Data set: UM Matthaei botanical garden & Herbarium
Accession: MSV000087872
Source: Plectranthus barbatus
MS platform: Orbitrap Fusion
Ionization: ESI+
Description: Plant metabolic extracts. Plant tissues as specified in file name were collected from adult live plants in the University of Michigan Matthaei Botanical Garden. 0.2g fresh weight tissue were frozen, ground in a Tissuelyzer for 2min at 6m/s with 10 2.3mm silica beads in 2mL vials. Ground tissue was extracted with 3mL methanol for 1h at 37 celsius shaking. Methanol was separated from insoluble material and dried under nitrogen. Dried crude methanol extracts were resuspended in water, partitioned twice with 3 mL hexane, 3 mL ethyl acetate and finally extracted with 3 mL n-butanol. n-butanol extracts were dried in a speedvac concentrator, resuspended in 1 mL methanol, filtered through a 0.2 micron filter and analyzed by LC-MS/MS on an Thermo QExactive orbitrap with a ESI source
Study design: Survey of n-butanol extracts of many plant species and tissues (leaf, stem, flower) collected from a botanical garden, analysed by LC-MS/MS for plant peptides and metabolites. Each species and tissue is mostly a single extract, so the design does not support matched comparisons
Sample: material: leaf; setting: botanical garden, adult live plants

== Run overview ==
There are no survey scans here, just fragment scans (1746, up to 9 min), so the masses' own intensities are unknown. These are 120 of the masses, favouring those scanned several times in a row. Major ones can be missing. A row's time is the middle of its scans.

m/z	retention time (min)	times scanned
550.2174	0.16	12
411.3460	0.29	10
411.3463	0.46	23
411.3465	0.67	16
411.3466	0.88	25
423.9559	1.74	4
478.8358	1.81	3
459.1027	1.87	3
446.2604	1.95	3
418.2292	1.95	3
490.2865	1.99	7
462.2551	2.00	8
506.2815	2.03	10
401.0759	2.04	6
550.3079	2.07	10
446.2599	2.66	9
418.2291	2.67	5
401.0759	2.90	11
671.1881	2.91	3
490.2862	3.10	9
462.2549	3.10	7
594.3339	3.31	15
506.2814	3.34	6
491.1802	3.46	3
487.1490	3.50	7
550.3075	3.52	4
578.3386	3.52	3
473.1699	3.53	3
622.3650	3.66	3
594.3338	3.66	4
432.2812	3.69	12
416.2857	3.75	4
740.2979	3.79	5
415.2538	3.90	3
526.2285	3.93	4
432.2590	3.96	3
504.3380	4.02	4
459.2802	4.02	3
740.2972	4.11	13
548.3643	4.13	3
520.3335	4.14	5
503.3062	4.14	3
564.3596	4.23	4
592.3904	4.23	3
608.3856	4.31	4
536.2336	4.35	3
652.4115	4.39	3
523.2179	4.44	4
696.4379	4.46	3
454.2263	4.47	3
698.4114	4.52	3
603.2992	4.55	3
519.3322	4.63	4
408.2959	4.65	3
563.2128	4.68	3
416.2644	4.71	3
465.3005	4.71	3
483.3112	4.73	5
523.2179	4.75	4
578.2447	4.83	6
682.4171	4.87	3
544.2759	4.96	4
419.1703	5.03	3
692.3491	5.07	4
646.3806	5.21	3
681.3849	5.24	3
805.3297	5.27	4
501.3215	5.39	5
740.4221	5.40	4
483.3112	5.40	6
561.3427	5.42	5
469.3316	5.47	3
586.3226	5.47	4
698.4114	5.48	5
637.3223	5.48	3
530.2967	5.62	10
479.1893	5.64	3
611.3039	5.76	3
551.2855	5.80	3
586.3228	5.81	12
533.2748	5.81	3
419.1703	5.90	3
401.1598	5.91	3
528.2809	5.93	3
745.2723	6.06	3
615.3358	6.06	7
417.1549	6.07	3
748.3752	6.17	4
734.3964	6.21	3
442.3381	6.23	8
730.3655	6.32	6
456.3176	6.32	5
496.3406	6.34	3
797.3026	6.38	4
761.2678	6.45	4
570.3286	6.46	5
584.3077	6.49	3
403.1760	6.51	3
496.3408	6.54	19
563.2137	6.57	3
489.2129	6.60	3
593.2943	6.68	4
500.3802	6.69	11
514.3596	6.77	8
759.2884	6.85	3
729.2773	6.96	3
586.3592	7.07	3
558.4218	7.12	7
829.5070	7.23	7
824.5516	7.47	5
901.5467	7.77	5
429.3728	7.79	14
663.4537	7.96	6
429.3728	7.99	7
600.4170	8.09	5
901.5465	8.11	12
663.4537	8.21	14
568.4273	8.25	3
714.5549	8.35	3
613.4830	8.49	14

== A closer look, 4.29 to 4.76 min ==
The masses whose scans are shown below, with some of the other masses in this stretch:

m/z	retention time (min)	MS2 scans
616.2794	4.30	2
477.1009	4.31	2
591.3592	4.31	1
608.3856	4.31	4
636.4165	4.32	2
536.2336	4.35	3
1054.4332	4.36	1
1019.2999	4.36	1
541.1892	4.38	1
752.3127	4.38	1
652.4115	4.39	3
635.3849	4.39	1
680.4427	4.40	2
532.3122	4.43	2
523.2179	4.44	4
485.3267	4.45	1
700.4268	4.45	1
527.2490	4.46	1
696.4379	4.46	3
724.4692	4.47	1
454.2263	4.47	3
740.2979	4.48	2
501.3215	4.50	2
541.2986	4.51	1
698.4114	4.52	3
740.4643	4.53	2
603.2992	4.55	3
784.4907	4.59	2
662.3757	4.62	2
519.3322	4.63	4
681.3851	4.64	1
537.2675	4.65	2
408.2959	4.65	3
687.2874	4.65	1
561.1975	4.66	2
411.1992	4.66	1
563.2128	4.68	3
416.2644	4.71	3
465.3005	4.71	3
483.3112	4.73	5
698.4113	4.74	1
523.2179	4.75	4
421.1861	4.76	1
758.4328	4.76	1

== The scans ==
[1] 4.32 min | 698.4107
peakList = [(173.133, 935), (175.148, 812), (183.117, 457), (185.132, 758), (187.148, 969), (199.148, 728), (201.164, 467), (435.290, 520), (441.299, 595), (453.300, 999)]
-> Likely formula C36H56O12 ([M+NH4]+, ion C36H60NO12+).
Annotated peaks:
m/z 441.299 C28H41O4+
m/z 201.164 C15H21+
m/z 199.148 C15H19+
m/z 187.148 C14H19+
m/z 185.132 C14H17+
m/z 183.117 C14H15+
m/z 175.148 C13H19+
m/z 173.133 C13H17+

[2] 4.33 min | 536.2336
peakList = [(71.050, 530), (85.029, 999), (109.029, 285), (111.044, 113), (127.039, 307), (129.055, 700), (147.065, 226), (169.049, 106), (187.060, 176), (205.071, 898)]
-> Likely formula C23H34O13 ([M+NH4]+, ion C23H38NO13+).
Annotated peaks:
m/z 205.071 C8H13O6+
m/z 187.060 C8H11O5+
m/z 169.049 C8H9O4+
m/z 147.065 C6H11O4+
m/z 129.055 C6H9O3+
m/z 127.039 C6H7O3+
m/z 111.044 C6H7O2+
m/z 109.029 C6H5O2+
m/z 85.029 C4H5O2+
m/z 71.050 C4H7O+

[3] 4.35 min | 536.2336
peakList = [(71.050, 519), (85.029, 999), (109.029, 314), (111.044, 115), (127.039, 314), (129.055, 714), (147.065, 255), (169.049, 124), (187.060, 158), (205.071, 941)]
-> Likely formula C23H34O13 ([M+NH4]+, ion C23H38NO13+).
Annotated peaks:
m/z 205.071 C8H13O6+
m/z 187.060 C8H11O5+
m/z 169.049 C8H9O4+
m/z 147.065 C6H11O4+
m/z 129.055 C6H9O3+
m/z 127.039 C6H7O3+
m/z 111.044 C6H7O2+
m/z 109.029 C6H5O2+
m/z 85.029 C4H5O2+
m/z 71.050 C4H7O+

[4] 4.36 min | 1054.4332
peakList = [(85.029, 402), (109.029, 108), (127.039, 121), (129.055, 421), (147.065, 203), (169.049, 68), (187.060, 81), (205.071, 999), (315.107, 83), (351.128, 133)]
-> Comes out with scan 2, and the two masses fit one molecule, C23H34O13, as [M+NH4]+ there and [2M+NH4]+ here. That would make the ion C46H72NO26+.
Annotated peaks:
m/z 351.128 C14H23O10+
m/z 315.107 C14H19O8+
m/z 205.071 C8H13O6+
m/z 187.060 C8H11O5+
m/z 169.049 C8H9O4+
m/z 147.065 C6H11O4+
m/z 129.055 C6H9O3+
m/z 127.039 C6H7O3+
m/z 109.029 C6H5O2+
m/z 85.029 C4H5O2+

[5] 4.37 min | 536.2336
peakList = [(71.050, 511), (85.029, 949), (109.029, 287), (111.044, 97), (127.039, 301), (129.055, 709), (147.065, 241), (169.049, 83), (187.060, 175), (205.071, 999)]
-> Likely formula C23H34O13 ([M+NH4]+, ion C23H38NO13+).
Annotated peaks:
m/z 205.071 C8H13O6+
m/z 187.060 C8H11O5+
m/z 169.049 C8H9O4+
m/z 147.065 C6H11O4+
m/z 129.055 C6H9O3+
m/z 127.039 C6H7O3+
m/z 111.044 C6H7O2+
m/z 109.029 C6H5O2+
m/z 85.029 C4H5O2+
m/z 71.050 C4H7O+

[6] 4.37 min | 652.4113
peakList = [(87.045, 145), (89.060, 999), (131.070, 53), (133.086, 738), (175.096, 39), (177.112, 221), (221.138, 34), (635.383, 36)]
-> Tentative: HO-PEG14-OH (C28H58O15, [M+NH4]+), OCCOCCOCCOCCOCCOCCOCCOCCOCCOCCOCCOCCOCCOCCO, or a close isomer.
Annotated peaks:
m/z 221.138 C10H21O5+
m/z 177.112 C8H17O4+
m/z 175.096 C8H15O4+
m/z 133.086 C6H13O3+
m/z 131.070 C6H11O3+
m/z 89.060 C4H9O2+
m/z 87.045 C4H7O2+

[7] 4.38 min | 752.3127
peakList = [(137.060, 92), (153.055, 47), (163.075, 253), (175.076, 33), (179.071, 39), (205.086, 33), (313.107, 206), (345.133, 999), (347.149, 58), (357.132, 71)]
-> Likely formula C36H46O16 ([M+NH4]+, ion C36H50NO16+).
Annotated peaks:
m/z 347.149 C19H23O6+
m/z 345.133 C19H21O6+
m/z 313.107 C18H17O5+
m/z 163.075 C10H11O2+
m/z 153.055 C8H9O3+
m/z 137.060 C8H9O2+

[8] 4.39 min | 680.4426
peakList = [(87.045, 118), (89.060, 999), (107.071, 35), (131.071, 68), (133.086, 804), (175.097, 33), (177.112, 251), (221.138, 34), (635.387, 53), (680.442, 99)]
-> Likely formula C30H62O15 ([M+NH4]+, ion C30H66NO15+). Likely class: Organooxygen compounds.
Annotated peaks:
m/z 680.442 C30H66NO15+ (precursor)
m/z 635.387 C28H59O15+ (loss of C2H7N)
m/z 177.112 C8H17O4+
m/z 133.086 C6H13O3+
m/z 131.071 C6H11O3+
m/z 89.060 C4H9O2+
m/z 87.045 C4H7O2+
Structure candidates for C30H62O15 [M+NH4]+, most likely first:
0.43 CCOCCOCCOCCOCCOCCOCCOCCOCCOCCOCCOCCOCCOCCOCCO
0.17 OCCOCCOCCOCCOCCOCCOCCCCOCCOCCOCCOCCOCCOCCOCCO
0.40 not listed

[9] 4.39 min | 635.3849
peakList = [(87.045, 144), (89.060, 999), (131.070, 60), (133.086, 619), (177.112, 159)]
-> Elutes with scan 6, and together they fit one molecule, C28H58O15, as [M+NH4]+ there and [M+H]+ here. [M+H]+ of C28H58O15, probably HO-PEG14-OH, OCCOCCOCCOCCOCCOCCOCCOCCOCCOCCOCCOCCOCCOCCO. Likely class: Organooxygen compounds.
Annotated peaks:
m/z 177.112 C8H17O4+ from *CCOCCOCCOCCO
m/z 133.086 C6H13O3+ from *CCOCCOCCO
m/z 131.070 C6H11O3+
m/z 89.060 C4H9O2+ from *CCOCCO
m/z 87.045 C4H7O2+
Structure candidates for C28H58O15 [M+H]+, most likely first:
0.83 HO-PEG14-OH, OCCOCCOCCOCCOCCOCCOCCOCCOCCOCCOCCOCCOCCOCCO
0.17 not listed

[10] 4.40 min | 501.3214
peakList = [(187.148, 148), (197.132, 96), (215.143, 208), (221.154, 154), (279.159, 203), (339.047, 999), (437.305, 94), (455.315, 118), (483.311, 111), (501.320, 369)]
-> Likely formula C30H44O6 ([M+H]+, ion C30H45O6+).

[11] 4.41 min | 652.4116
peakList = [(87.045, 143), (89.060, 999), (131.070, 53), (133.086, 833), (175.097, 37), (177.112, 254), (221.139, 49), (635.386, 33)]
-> Appears at about the same time as scan 9, and together they fit one molecule, C28H58O15, as [M+H]+ there and [M+NH4]+ here. [M+NH4]+ of C28H58O15. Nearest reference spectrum HO-PEG14-OH, OCCOCCOCCOCCOCCOCCOCCOCCOCCOCCOCCOCCOCCOCCO; the fit is partial, so an isomer is as likely.
Annotated peaks:
m/z 635.386 C28H59O15+ (loss of NH3)
m/z 221.139 C10H21O5+
m/z 177.112 C8H17O4+
m/z 175.097 C8H15O4+
m/z 133.086 C6H13O3+
m/z 131.070 C6H11O3+
m/z 89.060 C4H9O2+
m/z 87.045 C4H7O2+

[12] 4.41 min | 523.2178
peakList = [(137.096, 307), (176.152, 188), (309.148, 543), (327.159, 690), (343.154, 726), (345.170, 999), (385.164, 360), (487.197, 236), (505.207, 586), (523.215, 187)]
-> Composition C26H35O11+; not identified further.
Annotated peaks:
m/z 523.215 C26H35O11+ (precursor)
m/z 505.207 C26H33O10+ (loss of H2O)
m/z 487.197 C26H31O9+ (loss of 2 H2O)
m/z 385.164 C22H25O6+
m/z 345.170 C20H25O5+
m/z 343.154 C20H23O5+
m/z 327.159 C20H23O4+
m/z 309.148 C20H21O3+
m/z 137.096 C9H13O+

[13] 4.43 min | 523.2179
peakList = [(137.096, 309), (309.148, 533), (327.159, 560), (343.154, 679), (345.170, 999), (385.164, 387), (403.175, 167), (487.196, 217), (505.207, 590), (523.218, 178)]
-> Composition C26H35O11+; not identified further.
Annotated peaks:
m/z 523.218 C26H35O11+ (precursor)
m/z 505.207 C26H33O10+ (loss of H2O)
m/z 487.196 C26H31O9+ (loss of 2 H2O)
m/z 403.175 C22H27O7+
m/z 385.164 C22H25O6+
m/z 345.170 C20H25O5+
m/z 343.154 C20H23O5+
m/z 327.159 C20H23O4+
m/z 309.148 C20H21O3+
m/z 137.096 C9H13O+

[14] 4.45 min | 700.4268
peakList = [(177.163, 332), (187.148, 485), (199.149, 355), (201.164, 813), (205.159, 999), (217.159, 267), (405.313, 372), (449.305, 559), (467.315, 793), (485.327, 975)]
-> [M+NH4]+ of C36H58O12; probably CC1(C)CCC2(C(=O)OC3OC(CO)C(O)C(O)C3O)CCC3(C)C(=CCC4C5(C)CC(O)C(O)C(C)(CO)C5C(O)CC43C)C2C1O or a near isomer. Likely class: Prenol lipids.
Annotated peaks:
m/z 217.159 C15H21O+
m/z 205.159 C14H21O+
m/z 201.164 C15H21+
m/z 199.149 C15H19+
m/z 187.148 C14H19+
m/z 177.163 C13H21+
Structure candidates for C36H58O12 [M+NH4]+, most likely first:
0.30 CC1(C)CCC2(C(=O)OC3OC(CO)C(O)C(O)C3O)CCC3(C)C(=CCC4C5(C)CC(O)C(O)C(C)(CO)C5C(O)CC43C)C2C1O
0.07 CC1CCC2(C(=O)OOC3OC(CO)C(O)C(O)C3O)CCC3(C)C(=CCC4C5(C)CC(O)C(O)C(C)(CO)C5CCC43C)C2C1(C)O
0.05 CC1CCC2(C(=O)OC3OC(CO)C(O)C(O)C3O)CCC3(C)C(=CCC4C5(C)CC(O)C(O)C(CO)(CO)C5CCC43C)C2C1(C)O
0.04 CC1CCC2(C(=O)OC3OC(CO)C(O)C(O)C3O)CCC3(C)C(=CCC4C5(C)CC(O)C(O)C(C)(CO)C5CC(O)C43C)C2C1(C)O
0.03 CC1(O)C(CO)CCC2(C(=O)OC3OC(CO)C(O)C(O)C3O)CCC3(C)C(=CCC4C5(C)CC(O)C(O)C(C)(CO)C5CCC43C)C21
0.51 not listed

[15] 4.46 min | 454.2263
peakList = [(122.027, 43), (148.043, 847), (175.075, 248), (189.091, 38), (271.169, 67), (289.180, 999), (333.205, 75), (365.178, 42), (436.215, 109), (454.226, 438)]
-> Formula only (level 4): C23H35NO6S, [M+H]+.
Annotated peaks:
m/z 454.226 C23H36NO6S+ (precursor)
m/z 436.215 C23H34NO5S+ (loss of H2O)
m/z 365.178 C20H29O4S+ (loss of C3H7NO2)
m/z 333.205 C20H29O4+
m/z 289.180 C18H25O3+
m/z 271.169 C18H23O2+
m/z 175.075 C11H11O2+
m/z 148.043 C5H10NO2S+
m/z 122.027 C3H8NO2S+

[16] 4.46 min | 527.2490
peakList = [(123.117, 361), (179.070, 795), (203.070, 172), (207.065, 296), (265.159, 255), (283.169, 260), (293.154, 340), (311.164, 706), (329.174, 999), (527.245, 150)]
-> Likely formula C26H38O11 ([M+H]+, ion C26H39O11+).
Annotated peaks:
m/z 527.245 C26H39O11+ (precursor)
m/z 329.174 C20H25O4+
m/z 283.169 C19H23O2+
m/z 265.159 C19H21O+
m/z 207.065 C11H11O4+
m/z 203.070 C12H11O3+
m/z 179.070 C10H11O3+
m/z 123.117 C9H15+

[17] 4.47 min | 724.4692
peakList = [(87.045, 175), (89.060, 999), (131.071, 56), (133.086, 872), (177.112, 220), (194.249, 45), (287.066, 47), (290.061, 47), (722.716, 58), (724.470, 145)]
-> Tentative composition C32H70NO16+.
Annotated peaks:
m/z 724.470 C32H70NO16+ (precursor)
m/z 177.112 C8H17O4+
m/z 133.086 C6H13O3+
m/z 131.071 C6H11O3+
m/z 89.060 C4H9O2+
m/z 87.045 C4H7O2+
Structure candidates for C32H66O16 [M+NH4]+, most likely first:
0.11 OCCOCCOCCOCCOCCOCCOCCOCCCCOCCOCCOCCOCCOCCOCCOCCO (in silico)
0.04 CCOCCOCCOCCOCCOCCOCCOCCOCCOCCOCCOCCOCCOCCOCCOCCO
0.85 not listed

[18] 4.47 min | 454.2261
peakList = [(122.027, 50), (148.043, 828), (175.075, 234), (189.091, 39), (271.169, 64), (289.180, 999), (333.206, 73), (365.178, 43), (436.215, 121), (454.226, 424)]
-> Ion C23H36NO6S+; neutral C23H35NO6S, RDBE 7; structure open.
Annotated peaks:
m/z 454.226 C23H36NO6S+ (precursor)
m/z 436.215 C23H34NO5S+ (loss of H2O)
m/z 365.178 C20H29O4S+ (loss of C3H7NO2)
m/z 333.206 C20H29O4+
m/z 289.180 C18H25O3+
m/z 271.169 C18H23O2+
m/z 175.075 C11H11O2+
m/z 148.043 C5H10NO2S+
m/z 122.027 C3H8NO2S+

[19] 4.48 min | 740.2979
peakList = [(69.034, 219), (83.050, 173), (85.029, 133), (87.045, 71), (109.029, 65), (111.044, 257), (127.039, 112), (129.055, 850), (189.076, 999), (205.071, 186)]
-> Likely formula C31H46O19 ([M+NH4]+, ion C31H50NO19+).
Annotated peaks:
m/z 205.071 C8H13O6+
m/z 189.076 C8H13O5+
m/z 129.055 C6H9O3+
m/z 127.039 C6H7O3+
m/z 111.044 C6H7O2+
m/z 109.029 C6H5O2+
m/z 87.045 C4H7O2+
m/z 85.029 C4H5O2+
m/z 83.050 C5H7O+
m/z 69.034 C4H5O+

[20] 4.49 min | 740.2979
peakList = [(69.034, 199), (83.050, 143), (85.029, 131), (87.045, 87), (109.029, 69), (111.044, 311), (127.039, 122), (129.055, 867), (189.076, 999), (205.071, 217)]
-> Likely formula C31H46O19 ([M+NH4]+, ion C31H50NO19+).
Annotated peaks:
m/z 205.071 C8H13O6+
m/z 189.076 C8H13O5+
m/z 129.055 C6H9O3+
m/z 127.039 C6H7O3+
m/z 111.044 C6H7O2+
m/z 109.029 C6H5O2+
m/z 87.045 C4H7O2+
m/z 85.029 C4H5O2+
m/z 83.050 C5H7O+
m/z 69.034 C4H5O+

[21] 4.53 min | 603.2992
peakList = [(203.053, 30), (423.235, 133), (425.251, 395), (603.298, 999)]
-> Likely formula C27H48O13 ([M+Na]+, ion C27H48NaO13+).
Annotated peaks:
m/z 603.298 C27H48NaO13+ (precursor)
m/z 425.251 C21H38NaO7+
m/z 423.235 C21H36NaO7+
m/z 203.053 C6H12NaO6+
Structure candidates for C27H48O13 [M+Na]+, most likely first:
0.13 C=CC(C)(CCC=C(C)CCC(OC1OC(CO)C(O)C(O)C1O)C(C)(C)O)OC1OC(CO)C(O)C(O)C1O (in silico)
0.05 C=CC(C)(CCC=C(C)CCC(O)C(C)(C)OC1OC(CO)C(O)C(O)C1O)OC1OC(CO)C(O)C(O)C1O (in silico)
0.82 not listed

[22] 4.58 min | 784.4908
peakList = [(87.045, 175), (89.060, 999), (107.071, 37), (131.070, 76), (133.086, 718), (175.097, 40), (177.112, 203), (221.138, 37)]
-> [M+NH4]+ of C34H70O18, probably HO-PEG17-OH, OCCOCCOCCOCCOCCOCCOCCOCCOCCOCCOCCOCCOCCOCCOCCOCCOCCO. Likely class: Organooxygen compounds.
Annotated peaks:
m/z 177.112 C8H17O4+ from *CCOCCOCCOCCO
m/z 133.086 C6H13O3+ from *CCOCCOCCO
m/z 131.070 C6H11O3+
m/z 89.060 C4H9O2+ from *CCOCCO
m/z 87.045 C4H7O2+
Structure candidates for C34H70O18 [M+NH4]+, most likely first:
0.87 HO-PEG17-OH, OCCOCCOCCOCCOCCOCCOCCOCCOCCOCCOCCOCCOCCOCCOCCOCCOCCO
0.13 not listed

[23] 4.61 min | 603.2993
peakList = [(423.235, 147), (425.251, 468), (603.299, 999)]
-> Likely formula C27H48O13 ([M+Na]+, ion C27H48NaO13+).
Annotated peaks:
m/z 603.299 C27H48NaO13+ (precursor)
m/z 425.251 C21H38NaO7+
m/z 423.235 C21H36NaO7+
Structure candidates for C27H48O13 [M+Na]+, most likely first:
0.13 C=CC(C)(CCC=C(C)CCC(OC1OC(CO)C(O)C(O)C1O)C(C)(C)O)OC1OC(CO)C(O)C(O)C1O (in silico)
0.05 C=CC(C)(CCC=C(C)CCC(O)C(C)(C)OC1OC(CO)C(O)C(O)C1O)OC1OC(CO)C(O)C(O)C1O (in silico)
0.82 not listed

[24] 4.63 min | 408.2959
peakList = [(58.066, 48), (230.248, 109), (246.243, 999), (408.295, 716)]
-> Composition C20H42NO7+; not identified further.
Annotated peaks:
m/z 408.295 C20H42NO7+ (precursor)
m/z 246.243 C14H32NO2+
m/z 230.248 C14H32NO+
m/z 58.066 C3H8N+

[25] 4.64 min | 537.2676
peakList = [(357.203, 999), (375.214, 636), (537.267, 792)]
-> Composition C26H42NaO10+; not identified further.
Annotated peaks:
m/z 537.267 C26H42NaO10+ (precursor)
m/z 375.214 C20H32NaO5+
m/z 357.203 C20H30NaO4+
Structure candidates for C26H42O10 [M+Na]+, most likely first:
0.14 CC12CCC3C(CC(O)C4C(C)(C(=O)O)CCCC34C)(C1)OC2COC1OC(CO)C(O)C(O)C1O
0.03 CC(COC1OC(CO)C(O)C(O)C1O)C1CC2C3(C)CC4(O)OC(C5C3CCC5(C)O)C2(O)C14C
0.83 not listed

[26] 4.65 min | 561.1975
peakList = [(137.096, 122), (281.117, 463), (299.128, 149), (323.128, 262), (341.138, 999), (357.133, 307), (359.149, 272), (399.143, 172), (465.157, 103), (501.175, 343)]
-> Composition C28H33O12+; not identified further.
Annotated peaks:
m/z 501.175 C26H29O10+ (loss of C2H4O2)
m/z 465.157 C26H25O8+
m/z 399.143 C22H23O7+
m/z 359.149 C20H23O6+
m/z 357.133 C20H21O6+
m/z 341.138 C20H21O5+
m/z 323.128 C20H19O4+
m/z 299.128 C18H19O4+
m/z 281.117 C18H17O3+
m/z 137.096 C9H13O+

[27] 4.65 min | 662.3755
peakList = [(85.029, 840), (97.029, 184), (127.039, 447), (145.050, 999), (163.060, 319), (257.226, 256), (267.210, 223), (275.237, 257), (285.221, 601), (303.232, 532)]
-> Likely formula C32H52O13 ([M+NH4]+, ion C32H56NO13+). Likely class: Prenol lipids.
Annotated peaks:
m/z 303.232 C20H31O2+
m/z 285.221 C20H29O+
m/z 275.237 C19H31O+
m/z 267.210 C20H27+
m/z 257.226 C19H29+
m/z 163.060 C6H11O5+
m/z 145.050 C6H9O4+
m/z 127.039 C6H7O3+
m/z 97.029 C5H5O2+
m/z 85.029 C4H5O2+

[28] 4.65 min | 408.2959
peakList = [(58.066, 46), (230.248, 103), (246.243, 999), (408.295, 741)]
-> Composition C20H42NO7+; not identified further.
Annotated peaks:
m/z 408.295 C20H42NO7+ (precursor)
m/z 246.243 C14H32NO2+
m/z 230.248 C14H32NO+
m/z 58.066 C3H8N+

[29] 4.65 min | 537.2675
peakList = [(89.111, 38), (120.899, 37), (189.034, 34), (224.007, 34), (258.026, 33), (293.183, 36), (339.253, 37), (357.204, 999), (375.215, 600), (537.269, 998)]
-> Composition C26H42NaO10+; not identified further.
Annotated peaks:
m/z 537.269 C26H42NaO10+ (precursor)
m/z 375.215 C20H32NaO5+
m/z 357.204 C20H30NaO4+

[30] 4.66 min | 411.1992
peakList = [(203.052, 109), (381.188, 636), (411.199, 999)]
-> Likely formula C19H32O8 ([M+Na]+, ion C19H32NaO8+).
Annotated peaks:
m/z 411.199 C19H32NaO8+ (precursor)
m/z 381.188 C18H30NaO7+ (loss of CH2O)
m/z 203.052 C6H12NaO6+

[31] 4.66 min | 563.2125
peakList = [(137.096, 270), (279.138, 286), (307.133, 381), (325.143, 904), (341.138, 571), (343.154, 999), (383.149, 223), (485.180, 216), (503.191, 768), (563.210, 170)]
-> Composition C28H35O12+; not identified further.
Annotated peaks:
m/z 563.210 C28H35O12+ (precursor)
m/z 503.191 C26H31O10+ (loss of C2H4O2)
m/z 485.180 C26H29O9+ (loss of C2H6O3)
m/z 383.149 C22H23O6+
m/z 343.154 C20H23O5+
m/z 341.138 C20H21O5+
m/z 325.143 C20H21O4+
m/z 307.133 C20H19O3+
m/z 279.138 C19H19O2+
m/z 137.096 C9H13O+

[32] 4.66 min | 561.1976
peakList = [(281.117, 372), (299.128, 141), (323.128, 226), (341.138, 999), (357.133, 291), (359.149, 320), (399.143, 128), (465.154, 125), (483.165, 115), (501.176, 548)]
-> Composition C28H33O12+; not identified further.
Annotated peaks:
m/z 501.176 C26H29O10+ (loss of C2H4O2)
m/z 483.165 C26H27O9+ (loss of C2H6O3)
m/z 465.154 C26H25O8+
m/z 399.143 C22H23O7+
m/z 359.149 C20H23O6+
m/z 357.133 C20H21O6+
m/z 341.138 C20H21O5+
m/z 323.128 C20H19O4+
m/z 299.128 C18H19O4+
m/z 281.117 C18H17O3+

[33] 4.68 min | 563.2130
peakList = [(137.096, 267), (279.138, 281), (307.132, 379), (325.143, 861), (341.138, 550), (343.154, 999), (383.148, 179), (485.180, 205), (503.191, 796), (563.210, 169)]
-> Composition C28H35O12+; not identified further.
Annotated peaks:
m/z 563.210 C28H35O12+ (precursor)
m/z 503.191 C26H31O10+ (loss of C2H4O2)
m/z 485.180 C26H29O9+ (loss of C2H6O3)
m/z 383.148 C22H23O6+
m/z 343.154 C20H23O5+
m/z 341.138 C20H21O5+
m/z 325.143 C20H21O4+
m/z 307.132 C20H19O3+
m/z 279.138 C19H19O2+
m/z 137.096 C9H13O+

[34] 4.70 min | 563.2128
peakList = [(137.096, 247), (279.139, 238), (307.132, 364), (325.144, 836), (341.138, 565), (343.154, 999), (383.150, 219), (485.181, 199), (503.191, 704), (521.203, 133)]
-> Composition C28H35O12+; not identified further.
Annotated peaks:
m/z 521.203 C26H33O11+ (loss of C2H2O)
m/z 503.191 C26H31O10+ (loss of C2H4O2)
m/z 485.181 C26H29O9+ (loss of C2H6O3)
m/z 383.150 C22H23O6+
m/z 343.154 C20H23O5+
m/z 341.138 C20H21O5+
m/z 325.144 C20H21O4+
m/z 307.132 C20H19O3+
m/z 279.139 C19H19O2+
m/z 137.096 C9H13O+

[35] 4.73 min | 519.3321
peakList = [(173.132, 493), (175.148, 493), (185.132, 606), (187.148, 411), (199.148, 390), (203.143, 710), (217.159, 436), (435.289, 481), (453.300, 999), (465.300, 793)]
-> Likely formula C30H46O7 ([M+H]+, ion C30H47O7+).
Annotated peaks:
m/z 465.300 C30H41O4+ (loss of 3 H2O)
m/z 453.300 C29H41O4+
m/z 435.289 C29H39O3+
m/z 217.159 C15H21O+
m/z 203.143 C14H19O+
m/z 199.148 C15H19+
m/z 187.148 C14H19+
m/z 185.132 C14H17+
m/z 175.148 C13H19+
m/z 173.132 C13H17+

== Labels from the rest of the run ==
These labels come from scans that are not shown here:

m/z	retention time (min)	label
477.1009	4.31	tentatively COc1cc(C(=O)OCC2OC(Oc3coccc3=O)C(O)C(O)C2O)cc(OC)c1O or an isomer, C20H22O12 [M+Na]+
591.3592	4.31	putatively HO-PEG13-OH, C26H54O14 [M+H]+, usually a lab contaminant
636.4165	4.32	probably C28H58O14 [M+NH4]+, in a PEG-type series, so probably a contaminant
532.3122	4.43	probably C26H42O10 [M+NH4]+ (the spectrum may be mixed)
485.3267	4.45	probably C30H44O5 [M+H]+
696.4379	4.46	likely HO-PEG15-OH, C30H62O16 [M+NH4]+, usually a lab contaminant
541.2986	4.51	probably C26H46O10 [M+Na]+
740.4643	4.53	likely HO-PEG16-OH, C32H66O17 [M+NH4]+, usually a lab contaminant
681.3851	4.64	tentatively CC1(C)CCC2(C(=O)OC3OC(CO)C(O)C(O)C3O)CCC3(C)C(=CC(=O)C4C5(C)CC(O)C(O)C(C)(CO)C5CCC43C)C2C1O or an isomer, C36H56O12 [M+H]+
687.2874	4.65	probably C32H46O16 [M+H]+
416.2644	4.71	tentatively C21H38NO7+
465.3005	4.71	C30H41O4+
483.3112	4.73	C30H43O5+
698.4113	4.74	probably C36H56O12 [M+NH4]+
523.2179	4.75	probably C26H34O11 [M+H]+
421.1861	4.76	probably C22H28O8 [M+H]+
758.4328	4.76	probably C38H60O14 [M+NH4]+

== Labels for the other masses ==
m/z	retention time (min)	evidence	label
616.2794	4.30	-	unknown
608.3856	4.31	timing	probably [M+NH4]+ of the molecule that gives 591.3592 (putatively HO-PEG13-OH), usually a lab contaminant
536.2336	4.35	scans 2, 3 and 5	probably C23H34O13 [M+NH4]+
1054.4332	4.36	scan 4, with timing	probably [2M+NH4]+ of the molecule that gives 536.2336 (C23H34O13)
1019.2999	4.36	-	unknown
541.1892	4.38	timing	probably [M+Na]+ of the molecule that gives 536.2336 (C23H34O13)
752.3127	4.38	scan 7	probably C36H46O16 [M+NH4]+
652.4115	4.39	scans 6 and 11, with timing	probably [M+NH4]+ of the molecule that gives 635.3849 (likely HO-PEG14-OH), usually a lab contaminant
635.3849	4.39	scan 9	likely HO-PEG14-OH, C28H58O15 [M+H]+, usually a lab contaminant
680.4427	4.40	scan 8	probably C30H62O15 [M+NH4]+, in a PEG-type series, so probably a contaminant
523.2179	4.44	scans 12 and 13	C26H35O11+
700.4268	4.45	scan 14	likely CC1(C)CCC2(C(=O)OC3OC(CO)C(O)C(O)C3O)CCC3(C)C(=CCC4C5(C)CC(O)C(O)C(C)(CO)C5C(O)CC43C)C2C1O or an isomer, C36H58O12 [M+NH4]+
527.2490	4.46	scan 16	probably C26H38O11 [M+H]+
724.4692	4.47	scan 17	tentatively C32H70NO16+, in a PEG-type series, so probably a contaminant
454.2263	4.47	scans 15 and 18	probably C23H35NO6S [M+H]+
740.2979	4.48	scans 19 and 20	probably C31H46O19 [M+NH4]+
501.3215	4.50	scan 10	probably C30H44O6 [M+H]+
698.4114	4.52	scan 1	probably C36H56O12 [M+NH4]+
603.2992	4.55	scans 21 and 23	probably C27H48O13 [M+Na]+
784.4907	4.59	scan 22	likely HO-PEG17-OH, C34H70O18 [M+NH4]+, usually a lab contaminant
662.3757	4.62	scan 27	probably C32H52O13 [M+NH4]+
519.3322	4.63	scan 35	probably C30H46O7 [M+H]+
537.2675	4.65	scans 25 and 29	C26H42NaO10+
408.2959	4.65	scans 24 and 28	C20H42NO7+
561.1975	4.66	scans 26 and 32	C28H33O12+
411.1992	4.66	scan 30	probably C19H32O8 [M+Na]+
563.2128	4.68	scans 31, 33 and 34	C28H35O12+

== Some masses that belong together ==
- At 4.31 min, 2 masses probably come from one molecule, putatively HO-PEG13-OH (C26H54O14), usually a lab contaminant: 591.3592 [M+H]+ and 608.3856 [M+NH4]+.
- At 4.35 min, 3 masses probably come from one molecule, C23H34O13: 536.2336 [M+NH4]+, 541.1892 [M+Na]+ and 1054.4332 [2M+NH4]+.
- At 4.39 min, 2 masses probably come from one molecule, likely HO-PEG14-OH (C28H58O15), usually a lab contaminant: 635.3849 [M+H]+ and 652.4115 [M+NH4]+.